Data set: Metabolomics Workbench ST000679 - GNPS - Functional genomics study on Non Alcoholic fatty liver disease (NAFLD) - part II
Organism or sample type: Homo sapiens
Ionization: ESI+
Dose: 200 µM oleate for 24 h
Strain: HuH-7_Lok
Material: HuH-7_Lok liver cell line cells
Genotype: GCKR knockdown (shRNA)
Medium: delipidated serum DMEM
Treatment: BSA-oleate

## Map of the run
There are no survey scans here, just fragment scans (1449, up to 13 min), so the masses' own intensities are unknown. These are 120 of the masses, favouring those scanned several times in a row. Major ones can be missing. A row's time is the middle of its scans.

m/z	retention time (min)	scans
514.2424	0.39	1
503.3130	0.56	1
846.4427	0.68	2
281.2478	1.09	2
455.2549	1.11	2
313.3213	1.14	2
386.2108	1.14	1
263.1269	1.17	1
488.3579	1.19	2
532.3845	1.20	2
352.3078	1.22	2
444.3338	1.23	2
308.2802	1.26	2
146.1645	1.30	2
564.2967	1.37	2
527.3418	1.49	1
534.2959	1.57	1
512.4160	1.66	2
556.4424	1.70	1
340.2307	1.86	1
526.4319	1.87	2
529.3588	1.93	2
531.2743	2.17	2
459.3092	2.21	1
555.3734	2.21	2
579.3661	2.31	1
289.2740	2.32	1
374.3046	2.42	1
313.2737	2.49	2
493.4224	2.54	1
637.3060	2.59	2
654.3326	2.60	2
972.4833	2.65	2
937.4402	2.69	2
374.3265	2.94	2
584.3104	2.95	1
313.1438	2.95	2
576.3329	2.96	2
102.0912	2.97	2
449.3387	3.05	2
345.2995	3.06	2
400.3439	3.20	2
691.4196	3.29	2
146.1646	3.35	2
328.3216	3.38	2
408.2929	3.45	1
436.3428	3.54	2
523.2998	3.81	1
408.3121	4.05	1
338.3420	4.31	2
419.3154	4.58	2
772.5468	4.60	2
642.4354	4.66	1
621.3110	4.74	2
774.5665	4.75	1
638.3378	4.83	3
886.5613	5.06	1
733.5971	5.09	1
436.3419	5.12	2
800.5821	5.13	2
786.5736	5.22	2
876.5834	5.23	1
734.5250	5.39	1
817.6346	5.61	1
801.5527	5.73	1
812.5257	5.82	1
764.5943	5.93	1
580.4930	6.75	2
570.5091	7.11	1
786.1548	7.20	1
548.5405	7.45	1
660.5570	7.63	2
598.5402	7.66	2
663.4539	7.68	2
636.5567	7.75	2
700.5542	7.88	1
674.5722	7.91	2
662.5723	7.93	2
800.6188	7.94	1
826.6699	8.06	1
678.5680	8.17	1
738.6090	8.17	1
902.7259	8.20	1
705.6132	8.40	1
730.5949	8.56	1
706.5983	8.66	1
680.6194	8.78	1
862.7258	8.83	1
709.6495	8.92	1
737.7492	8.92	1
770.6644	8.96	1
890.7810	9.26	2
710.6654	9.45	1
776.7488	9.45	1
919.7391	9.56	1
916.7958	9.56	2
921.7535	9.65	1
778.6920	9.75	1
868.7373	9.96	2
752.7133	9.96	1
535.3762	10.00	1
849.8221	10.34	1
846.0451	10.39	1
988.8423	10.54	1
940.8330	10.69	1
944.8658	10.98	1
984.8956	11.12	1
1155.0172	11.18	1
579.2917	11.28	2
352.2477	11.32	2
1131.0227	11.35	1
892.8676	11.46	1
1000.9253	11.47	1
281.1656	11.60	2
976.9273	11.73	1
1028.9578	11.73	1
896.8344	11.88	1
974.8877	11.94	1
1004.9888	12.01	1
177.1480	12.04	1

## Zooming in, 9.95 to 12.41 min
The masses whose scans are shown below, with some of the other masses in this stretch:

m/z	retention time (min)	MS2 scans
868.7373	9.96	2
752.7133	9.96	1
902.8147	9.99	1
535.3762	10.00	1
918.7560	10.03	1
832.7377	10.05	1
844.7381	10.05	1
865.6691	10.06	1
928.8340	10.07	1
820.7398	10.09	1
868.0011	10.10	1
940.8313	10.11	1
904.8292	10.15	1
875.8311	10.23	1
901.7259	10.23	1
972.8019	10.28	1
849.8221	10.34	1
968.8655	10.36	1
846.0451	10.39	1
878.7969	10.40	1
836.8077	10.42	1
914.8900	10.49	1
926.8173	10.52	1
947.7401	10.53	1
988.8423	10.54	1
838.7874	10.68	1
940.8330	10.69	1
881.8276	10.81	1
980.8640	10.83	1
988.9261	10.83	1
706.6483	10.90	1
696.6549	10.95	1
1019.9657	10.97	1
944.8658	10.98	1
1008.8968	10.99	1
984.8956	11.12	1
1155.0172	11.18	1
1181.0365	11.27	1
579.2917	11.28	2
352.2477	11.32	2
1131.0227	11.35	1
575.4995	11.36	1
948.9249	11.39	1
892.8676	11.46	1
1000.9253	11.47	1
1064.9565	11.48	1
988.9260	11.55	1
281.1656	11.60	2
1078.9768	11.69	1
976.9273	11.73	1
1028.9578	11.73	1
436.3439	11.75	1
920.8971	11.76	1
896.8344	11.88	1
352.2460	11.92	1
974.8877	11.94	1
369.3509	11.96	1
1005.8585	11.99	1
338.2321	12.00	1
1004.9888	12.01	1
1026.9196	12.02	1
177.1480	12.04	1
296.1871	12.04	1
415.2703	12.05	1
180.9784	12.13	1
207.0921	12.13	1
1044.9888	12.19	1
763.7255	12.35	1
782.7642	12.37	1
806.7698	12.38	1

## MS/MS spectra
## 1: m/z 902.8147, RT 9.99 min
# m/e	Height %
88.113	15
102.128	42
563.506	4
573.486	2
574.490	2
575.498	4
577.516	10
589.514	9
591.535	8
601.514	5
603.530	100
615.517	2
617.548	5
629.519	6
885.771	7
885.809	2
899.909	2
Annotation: The ion is C57H108NO6+.

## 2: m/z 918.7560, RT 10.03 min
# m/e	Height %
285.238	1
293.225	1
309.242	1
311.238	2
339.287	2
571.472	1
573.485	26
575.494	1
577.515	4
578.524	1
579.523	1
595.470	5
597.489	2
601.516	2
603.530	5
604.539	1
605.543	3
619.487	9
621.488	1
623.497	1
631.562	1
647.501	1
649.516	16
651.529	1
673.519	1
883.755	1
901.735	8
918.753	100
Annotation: Ion formula probably C57H101NNaO6+. Another ion of the same compound would help confirm this.
Peak assignments: 309.242 = C19H33O3+; 311.238 = C22H31O+; 597.489 = C39H65O4+; 603.530 = C37H72NaO4+; 605.543 = C37H74NaO4+; 619.487 = C36H68NaO6+; 647.501 = C41H68NaO4+; 918.753 = C57H101NNaO6+ (precursor)

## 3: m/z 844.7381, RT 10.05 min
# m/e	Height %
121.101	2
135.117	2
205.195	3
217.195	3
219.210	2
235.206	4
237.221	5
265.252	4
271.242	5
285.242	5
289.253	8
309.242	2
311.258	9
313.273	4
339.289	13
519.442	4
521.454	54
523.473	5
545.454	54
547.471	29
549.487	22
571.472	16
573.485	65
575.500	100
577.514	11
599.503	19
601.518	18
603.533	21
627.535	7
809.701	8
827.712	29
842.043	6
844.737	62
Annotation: triacylglycerol; TG 50:4; C53H94O6; [M+NH4]+.
Peak assignments: 235.206 = C16H27O+; 237.221 = C16H29O+; 265.252 = C18H33O+; 271.242 = C20H31+; 285.242 = C17H33O3+; 289.253 = C20H33O+; 311.258 = C19H35O3+; 339.289 = C21H39O3+; 519.442 = C33H59O4+; 521.454 = C33H61O4+; 523.473 = C33H63O4+; 545.454 = C35H61O4+; 547.471 = C35H63O4+; 549.487 = C35H65O4+; 571.472 = C37H63O4+; 573.485 = C37H65O4+; 575.500 = C37H67O4+; 599.503 = C39H67O4+; 601.518 = C39H69O4+; 603.533 = C39H71O4+; 627.535 = C41H71O4+; 809.701 = C53H93O5+ (loss of H2O + NH3); 827.712 = C53H95O6+ (loss of NH3); 844.737 = C53H98NO6+ (precursor)

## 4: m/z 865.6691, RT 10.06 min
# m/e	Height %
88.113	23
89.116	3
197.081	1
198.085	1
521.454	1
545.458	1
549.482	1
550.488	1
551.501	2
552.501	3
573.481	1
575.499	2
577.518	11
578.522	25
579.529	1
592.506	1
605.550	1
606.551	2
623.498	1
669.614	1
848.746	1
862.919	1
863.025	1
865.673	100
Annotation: Elutes with scan 3, and together they fit one molecule, C53H94O6, as [M+NH4]+ there and [M+K]+ here. So this ion is probably C53H94KO6+.

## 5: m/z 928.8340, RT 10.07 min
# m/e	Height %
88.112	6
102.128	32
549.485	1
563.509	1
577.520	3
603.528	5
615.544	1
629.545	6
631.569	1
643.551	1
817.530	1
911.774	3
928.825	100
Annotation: The ion is C59H110NO6+. Class: Glycerolipids. A better scan would help confirm this.
Peak assignments: 577.520 = C37H69O4+; 928.825 = C59H110NO6+ (precursor)

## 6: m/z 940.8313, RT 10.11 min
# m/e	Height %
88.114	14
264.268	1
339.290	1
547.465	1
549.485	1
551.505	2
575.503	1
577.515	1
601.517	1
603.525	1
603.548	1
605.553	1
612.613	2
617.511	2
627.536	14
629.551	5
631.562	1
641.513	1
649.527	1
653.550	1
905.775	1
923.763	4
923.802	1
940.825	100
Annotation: The ion is C60H110NO6+. Class: Glycerolipids.
Peak assignments: 264.268 = C18H34N+; 339.290 = C21H39O3+; 549.485 = C35H65O4+; 551.505 = C35H67O4+; 575.503 = C37H67O4+; 577.515 = C37H69O4+; 601.517 = C39H69O4+; 617.511 = C39H69O5+; 627.536 = C41H71O4+; 629.551 = C41H73O4+; 631.562 = C41H75O4+; 641.513 = C41H69O5+; 653.550 = C43H73O4+; 923.802 = C60H107O6+ (loss of NH3); 940.825 = C60H110NO6+ (precursor)

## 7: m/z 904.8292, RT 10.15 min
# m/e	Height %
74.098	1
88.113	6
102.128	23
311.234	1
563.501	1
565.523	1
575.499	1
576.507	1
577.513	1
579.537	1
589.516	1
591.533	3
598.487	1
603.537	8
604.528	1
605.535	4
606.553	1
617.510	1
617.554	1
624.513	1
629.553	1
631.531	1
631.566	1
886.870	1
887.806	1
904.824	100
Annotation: By mass alone: 102.128 C6H16N+, 88.113 C5H14N+. No formula scored well. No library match.

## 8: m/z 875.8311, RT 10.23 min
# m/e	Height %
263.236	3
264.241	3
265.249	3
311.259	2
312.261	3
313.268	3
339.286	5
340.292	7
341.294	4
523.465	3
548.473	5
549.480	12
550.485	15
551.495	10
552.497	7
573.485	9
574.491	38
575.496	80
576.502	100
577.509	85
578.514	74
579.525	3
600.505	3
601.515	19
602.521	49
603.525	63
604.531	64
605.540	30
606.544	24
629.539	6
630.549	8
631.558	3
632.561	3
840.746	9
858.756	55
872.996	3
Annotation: Ion formula probably C57H109O5+. The selected precursor is its M+2 isotope peak.

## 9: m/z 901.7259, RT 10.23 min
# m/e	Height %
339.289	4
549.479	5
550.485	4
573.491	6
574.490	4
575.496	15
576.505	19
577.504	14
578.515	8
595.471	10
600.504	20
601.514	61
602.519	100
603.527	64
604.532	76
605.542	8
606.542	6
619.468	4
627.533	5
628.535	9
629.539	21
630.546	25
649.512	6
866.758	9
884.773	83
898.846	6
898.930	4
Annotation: The ion is C57H98NaO6+. Another ion of the same compound would help confirm this.

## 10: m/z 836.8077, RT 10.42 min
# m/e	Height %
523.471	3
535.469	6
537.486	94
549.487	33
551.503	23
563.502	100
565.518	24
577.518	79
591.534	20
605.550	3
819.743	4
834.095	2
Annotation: Ion formula probably C53H106NO5+.

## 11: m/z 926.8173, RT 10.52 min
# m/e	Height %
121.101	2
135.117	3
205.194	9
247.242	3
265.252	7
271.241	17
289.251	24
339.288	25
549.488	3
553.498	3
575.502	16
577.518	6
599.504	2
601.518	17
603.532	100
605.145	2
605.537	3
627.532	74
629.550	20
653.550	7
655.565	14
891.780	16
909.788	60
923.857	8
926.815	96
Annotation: Level 3: TG 56:5 | C59H104O6 | [M+NH4]+.
Peak assignments: 205.194 = C15H25+; 265.252 = C18H33O+; 271.241 = C20H31+; 289.251 = C20H33O+; 339.288 = C21H39O3+; 575.502 = C37H67O4+; 577.518 = C37H69O4+; 601.518 = C39H69O4+; 603.532 = C39H71O4+; 627.532 = C41H71O4+; 629.550 = C41H73O4+; 653.550 = C43H73O4+; 655.565 = C43H75O4+; 891.780 = C59H103O5+ (loss of H2O + NH3); 909.788 = C59H105O6+ (loss of NH3); 926.815 = C59H108NO6+ (precursor)

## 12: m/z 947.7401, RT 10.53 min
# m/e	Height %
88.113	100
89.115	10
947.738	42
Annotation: Appears at about the same time as scan 11, and together they fit one molecule, C59H104O6, as [M+NH4]+ there and [M+K]+ here. So this ion is probably C59H104KO6+.

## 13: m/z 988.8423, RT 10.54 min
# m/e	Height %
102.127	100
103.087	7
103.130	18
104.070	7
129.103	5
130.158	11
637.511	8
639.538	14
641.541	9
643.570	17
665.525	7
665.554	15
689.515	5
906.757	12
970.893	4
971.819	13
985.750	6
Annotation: By mass alone: 130.158 C8H20N+, 104.070 C4H10NO2+, 103.087 C4H11N2O+, 102.127 C6H16N+. No formula scored well. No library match.

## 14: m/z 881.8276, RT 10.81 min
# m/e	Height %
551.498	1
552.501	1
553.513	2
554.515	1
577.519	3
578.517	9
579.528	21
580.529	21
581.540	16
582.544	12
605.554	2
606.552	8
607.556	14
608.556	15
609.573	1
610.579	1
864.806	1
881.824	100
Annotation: Ion formula probably C54H109N2O6+. Another ion of the same compound would help confirm this.
Peak assignments: 552.501 = C34H66NO4+; 554.515 = C34H68NO4+; 580.529 = C36H70NO4+; 582.544 = C36H72NO4+; 608.556 = C38H74NO4+; 881.824 = C54H109N2O6+ (precursor)

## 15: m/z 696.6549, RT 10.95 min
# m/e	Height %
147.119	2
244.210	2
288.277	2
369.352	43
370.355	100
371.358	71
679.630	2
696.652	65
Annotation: Ion formula probably C47H84NO2+. The selected precursor is its M+2 isotope peak.

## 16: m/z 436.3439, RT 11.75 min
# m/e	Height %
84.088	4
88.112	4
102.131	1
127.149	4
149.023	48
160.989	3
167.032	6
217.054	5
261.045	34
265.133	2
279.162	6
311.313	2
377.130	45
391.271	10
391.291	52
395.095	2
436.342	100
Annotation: The ion is C26H46NO4+. A better scan would help confirm this.

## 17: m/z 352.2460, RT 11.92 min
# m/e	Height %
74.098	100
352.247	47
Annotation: Ion formula probably C20H34NO4+. A better scan would help confirm this.

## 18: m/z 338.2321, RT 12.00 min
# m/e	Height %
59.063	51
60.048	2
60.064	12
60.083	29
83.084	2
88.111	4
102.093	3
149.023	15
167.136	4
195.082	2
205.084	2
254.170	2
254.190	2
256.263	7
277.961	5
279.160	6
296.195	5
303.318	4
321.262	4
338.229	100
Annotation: Mass differences fit C3H9N to 279.160. By mass alone: 88.111 C5H14N+. No formula scored well. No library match.

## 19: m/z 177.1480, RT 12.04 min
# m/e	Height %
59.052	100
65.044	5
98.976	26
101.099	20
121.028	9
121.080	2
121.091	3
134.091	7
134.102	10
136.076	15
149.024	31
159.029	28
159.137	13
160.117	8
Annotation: Mass differences fit H2O to 159.137. No formula scored well. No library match.

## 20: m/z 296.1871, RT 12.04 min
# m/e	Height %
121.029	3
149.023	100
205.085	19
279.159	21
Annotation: [M+NH4]+ of C16H22O4; probably Dibutyl phthalate, CCCCOC(=O)c1ccccc1C(=O)OCCCC or a near isomer. Class: Benzene and substituted derivatives.
Chance of each structure for C16H22O4 [M+NH4]+: Dibutyl phthalate, CCCCOC(=O)c1ccccc1C(=O)OCCCC: 45%; Diisobutyl phthalate, CC(C)COC(=O)c1ccccc1C(=O)OCC(C)C: 3%; other: 52%
Peak assignments: 149.023 = C8H5O3+; 279.159 = C16H23O4+ (loss of NH3)

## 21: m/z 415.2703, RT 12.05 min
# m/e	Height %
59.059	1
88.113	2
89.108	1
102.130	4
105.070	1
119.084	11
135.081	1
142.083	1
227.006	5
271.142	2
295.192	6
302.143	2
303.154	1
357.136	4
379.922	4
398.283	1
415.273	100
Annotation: By mass alone: 135.081 C9H11O+, 105.070 C8H9+, 89.108 C4H13N2+, 88.113 C5H14N+, 59.059 C2H7N2+. No formula scored well. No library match.

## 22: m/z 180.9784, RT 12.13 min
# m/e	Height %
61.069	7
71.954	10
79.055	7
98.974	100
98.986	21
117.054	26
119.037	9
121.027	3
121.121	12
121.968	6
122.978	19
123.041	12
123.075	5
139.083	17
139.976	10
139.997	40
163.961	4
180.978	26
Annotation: No formula scored well. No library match.

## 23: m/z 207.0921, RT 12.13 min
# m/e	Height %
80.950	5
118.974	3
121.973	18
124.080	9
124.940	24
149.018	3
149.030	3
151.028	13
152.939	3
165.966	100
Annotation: Probably not a sample metabolite as such: calcium adduct ion, CaC8H18NONa+.

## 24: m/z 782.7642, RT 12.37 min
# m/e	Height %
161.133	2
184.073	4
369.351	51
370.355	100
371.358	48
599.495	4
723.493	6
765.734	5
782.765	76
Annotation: Ion formula probably C53H98NO2+. The selected precursor is its M+2 isotope peak.

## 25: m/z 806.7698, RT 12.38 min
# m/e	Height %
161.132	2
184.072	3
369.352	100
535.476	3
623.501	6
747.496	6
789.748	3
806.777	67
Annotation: A weak lead: CE 28:2, C55H96O2, [M+NH4]+.
Peak assignments: 369.352 = C27H45+; 806.777 = C55H100NO2+ (precursor)

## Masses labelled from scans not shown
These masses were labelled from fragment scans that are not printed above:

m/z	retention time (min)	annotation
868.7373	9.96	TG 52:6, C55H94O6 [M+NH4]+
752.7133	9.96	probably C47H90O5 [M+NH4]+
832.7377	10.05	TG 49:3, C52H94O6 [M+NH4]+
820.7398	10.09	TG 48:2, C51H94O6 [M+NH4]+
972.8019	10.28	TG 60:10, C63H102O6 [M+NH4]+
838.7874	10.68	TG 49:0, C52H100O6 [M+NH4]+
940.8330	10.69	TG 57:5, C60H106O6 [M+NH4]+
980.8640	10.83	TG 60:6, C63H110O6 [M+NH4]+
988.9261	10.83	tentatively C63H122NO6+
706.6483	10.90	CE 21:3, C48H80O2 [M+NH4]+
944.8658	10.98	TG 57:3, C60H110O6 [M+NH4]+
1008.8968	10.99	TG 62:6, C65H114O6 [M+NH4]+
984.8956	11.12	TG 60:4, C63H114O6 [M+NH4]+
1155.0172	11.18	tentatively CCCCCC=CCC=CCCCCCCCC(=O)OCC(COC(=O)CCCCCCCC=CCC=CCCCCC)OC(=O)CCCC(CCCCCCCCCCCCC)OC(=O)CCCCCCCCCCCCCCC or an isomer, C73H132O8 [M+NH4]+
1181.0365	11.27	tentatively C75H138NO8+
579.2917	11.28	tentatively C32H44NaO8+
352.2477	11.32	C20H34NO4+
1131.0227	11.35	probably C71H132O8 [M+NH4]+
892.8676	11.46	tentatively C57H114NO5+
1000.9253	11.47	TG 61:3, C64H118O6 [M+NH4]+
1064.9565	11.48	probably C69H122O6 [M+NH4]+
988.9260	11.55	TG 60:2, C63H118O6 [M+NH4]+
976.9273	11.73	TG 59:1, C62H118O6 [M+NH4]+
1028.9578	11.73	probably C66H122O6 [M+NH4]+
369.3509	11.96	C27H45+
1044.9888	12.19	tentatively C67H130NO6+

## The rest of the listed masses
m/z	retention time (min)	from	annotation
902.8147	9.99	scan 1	probably C57H108NO6+
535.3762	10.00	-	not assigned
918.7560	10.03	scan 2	tentatively C57H101NNaO6+
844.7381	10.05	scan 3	TG 50:4, C53H94O6 [M+NH4]+
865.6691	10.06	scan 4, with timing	probably [M+K]+ of the molecule that gives 844.7381 (TG 50:4)
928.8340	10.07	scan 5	probably C59H110NO6+
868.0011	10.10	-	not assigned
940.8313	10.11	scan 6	C60H110NO6+
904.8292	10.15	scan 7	not assigned
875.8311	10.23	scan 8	perhaps an isotope peak of C57H109O5+
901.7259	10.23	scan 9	probably C57H98NaO6+
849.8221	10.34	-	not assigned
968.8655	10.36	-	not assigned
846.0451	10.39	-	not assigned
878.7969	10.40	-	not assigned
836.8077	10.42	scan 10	tentatively C53H106NO5+
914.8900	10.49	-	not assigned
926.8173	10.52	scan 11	TG 56:5, C59H104O6 [M+NH4]+
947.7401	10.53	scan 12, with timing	probably [M+K]+ of the molecule that gives 926.8173 (TG 56:5)
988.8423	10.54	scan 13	not assigned
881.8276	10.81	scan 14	tentatively C54H109N2O6+
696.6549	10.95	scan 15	perhaps an isotope peak of C47H84NO2+
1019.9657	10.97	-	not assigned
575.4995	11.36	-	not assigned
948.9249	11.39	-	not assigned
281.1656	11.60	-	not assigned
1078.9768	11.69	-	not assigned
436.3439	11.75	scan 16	probably C26H46NO4+
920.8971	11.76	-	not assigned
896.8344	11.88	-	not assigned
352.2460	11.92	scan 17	tentatively C20H34NO4+
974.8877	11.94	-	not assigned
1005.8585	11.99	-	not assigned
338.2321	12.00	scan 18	not assigned
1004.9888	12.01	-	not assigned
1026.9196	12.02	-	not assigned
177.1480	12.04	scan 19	not assigned
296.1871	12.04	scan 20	likely Dibutyl phthalate or an isomer, C16H22O4 [M+NH4]+, usually a lab contaminant
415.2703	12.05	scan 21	not assigned
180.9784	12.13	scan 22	not assigned
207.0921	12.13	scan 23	probably a calcium adduct ion
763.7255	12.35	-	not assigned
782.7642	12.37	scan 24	perhaps an isotope peak of C53H98NO2+
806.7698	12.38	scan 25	tentatively CE 28:2, C55H96O2 [M+NH4]+

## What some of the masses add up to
- At 10.05 min, 2 masses probably come from one molecule, TG 50:4 (C53H94O6): 844.7381 [M+NH4]+ and 865.6691 [M+K]+.
- At 10.52 min, 2 masses probably come from one molecule, TG 56:5 (C59H104O6): 926.8173 [M+NH4]+ and 947.7401 [M+K]+.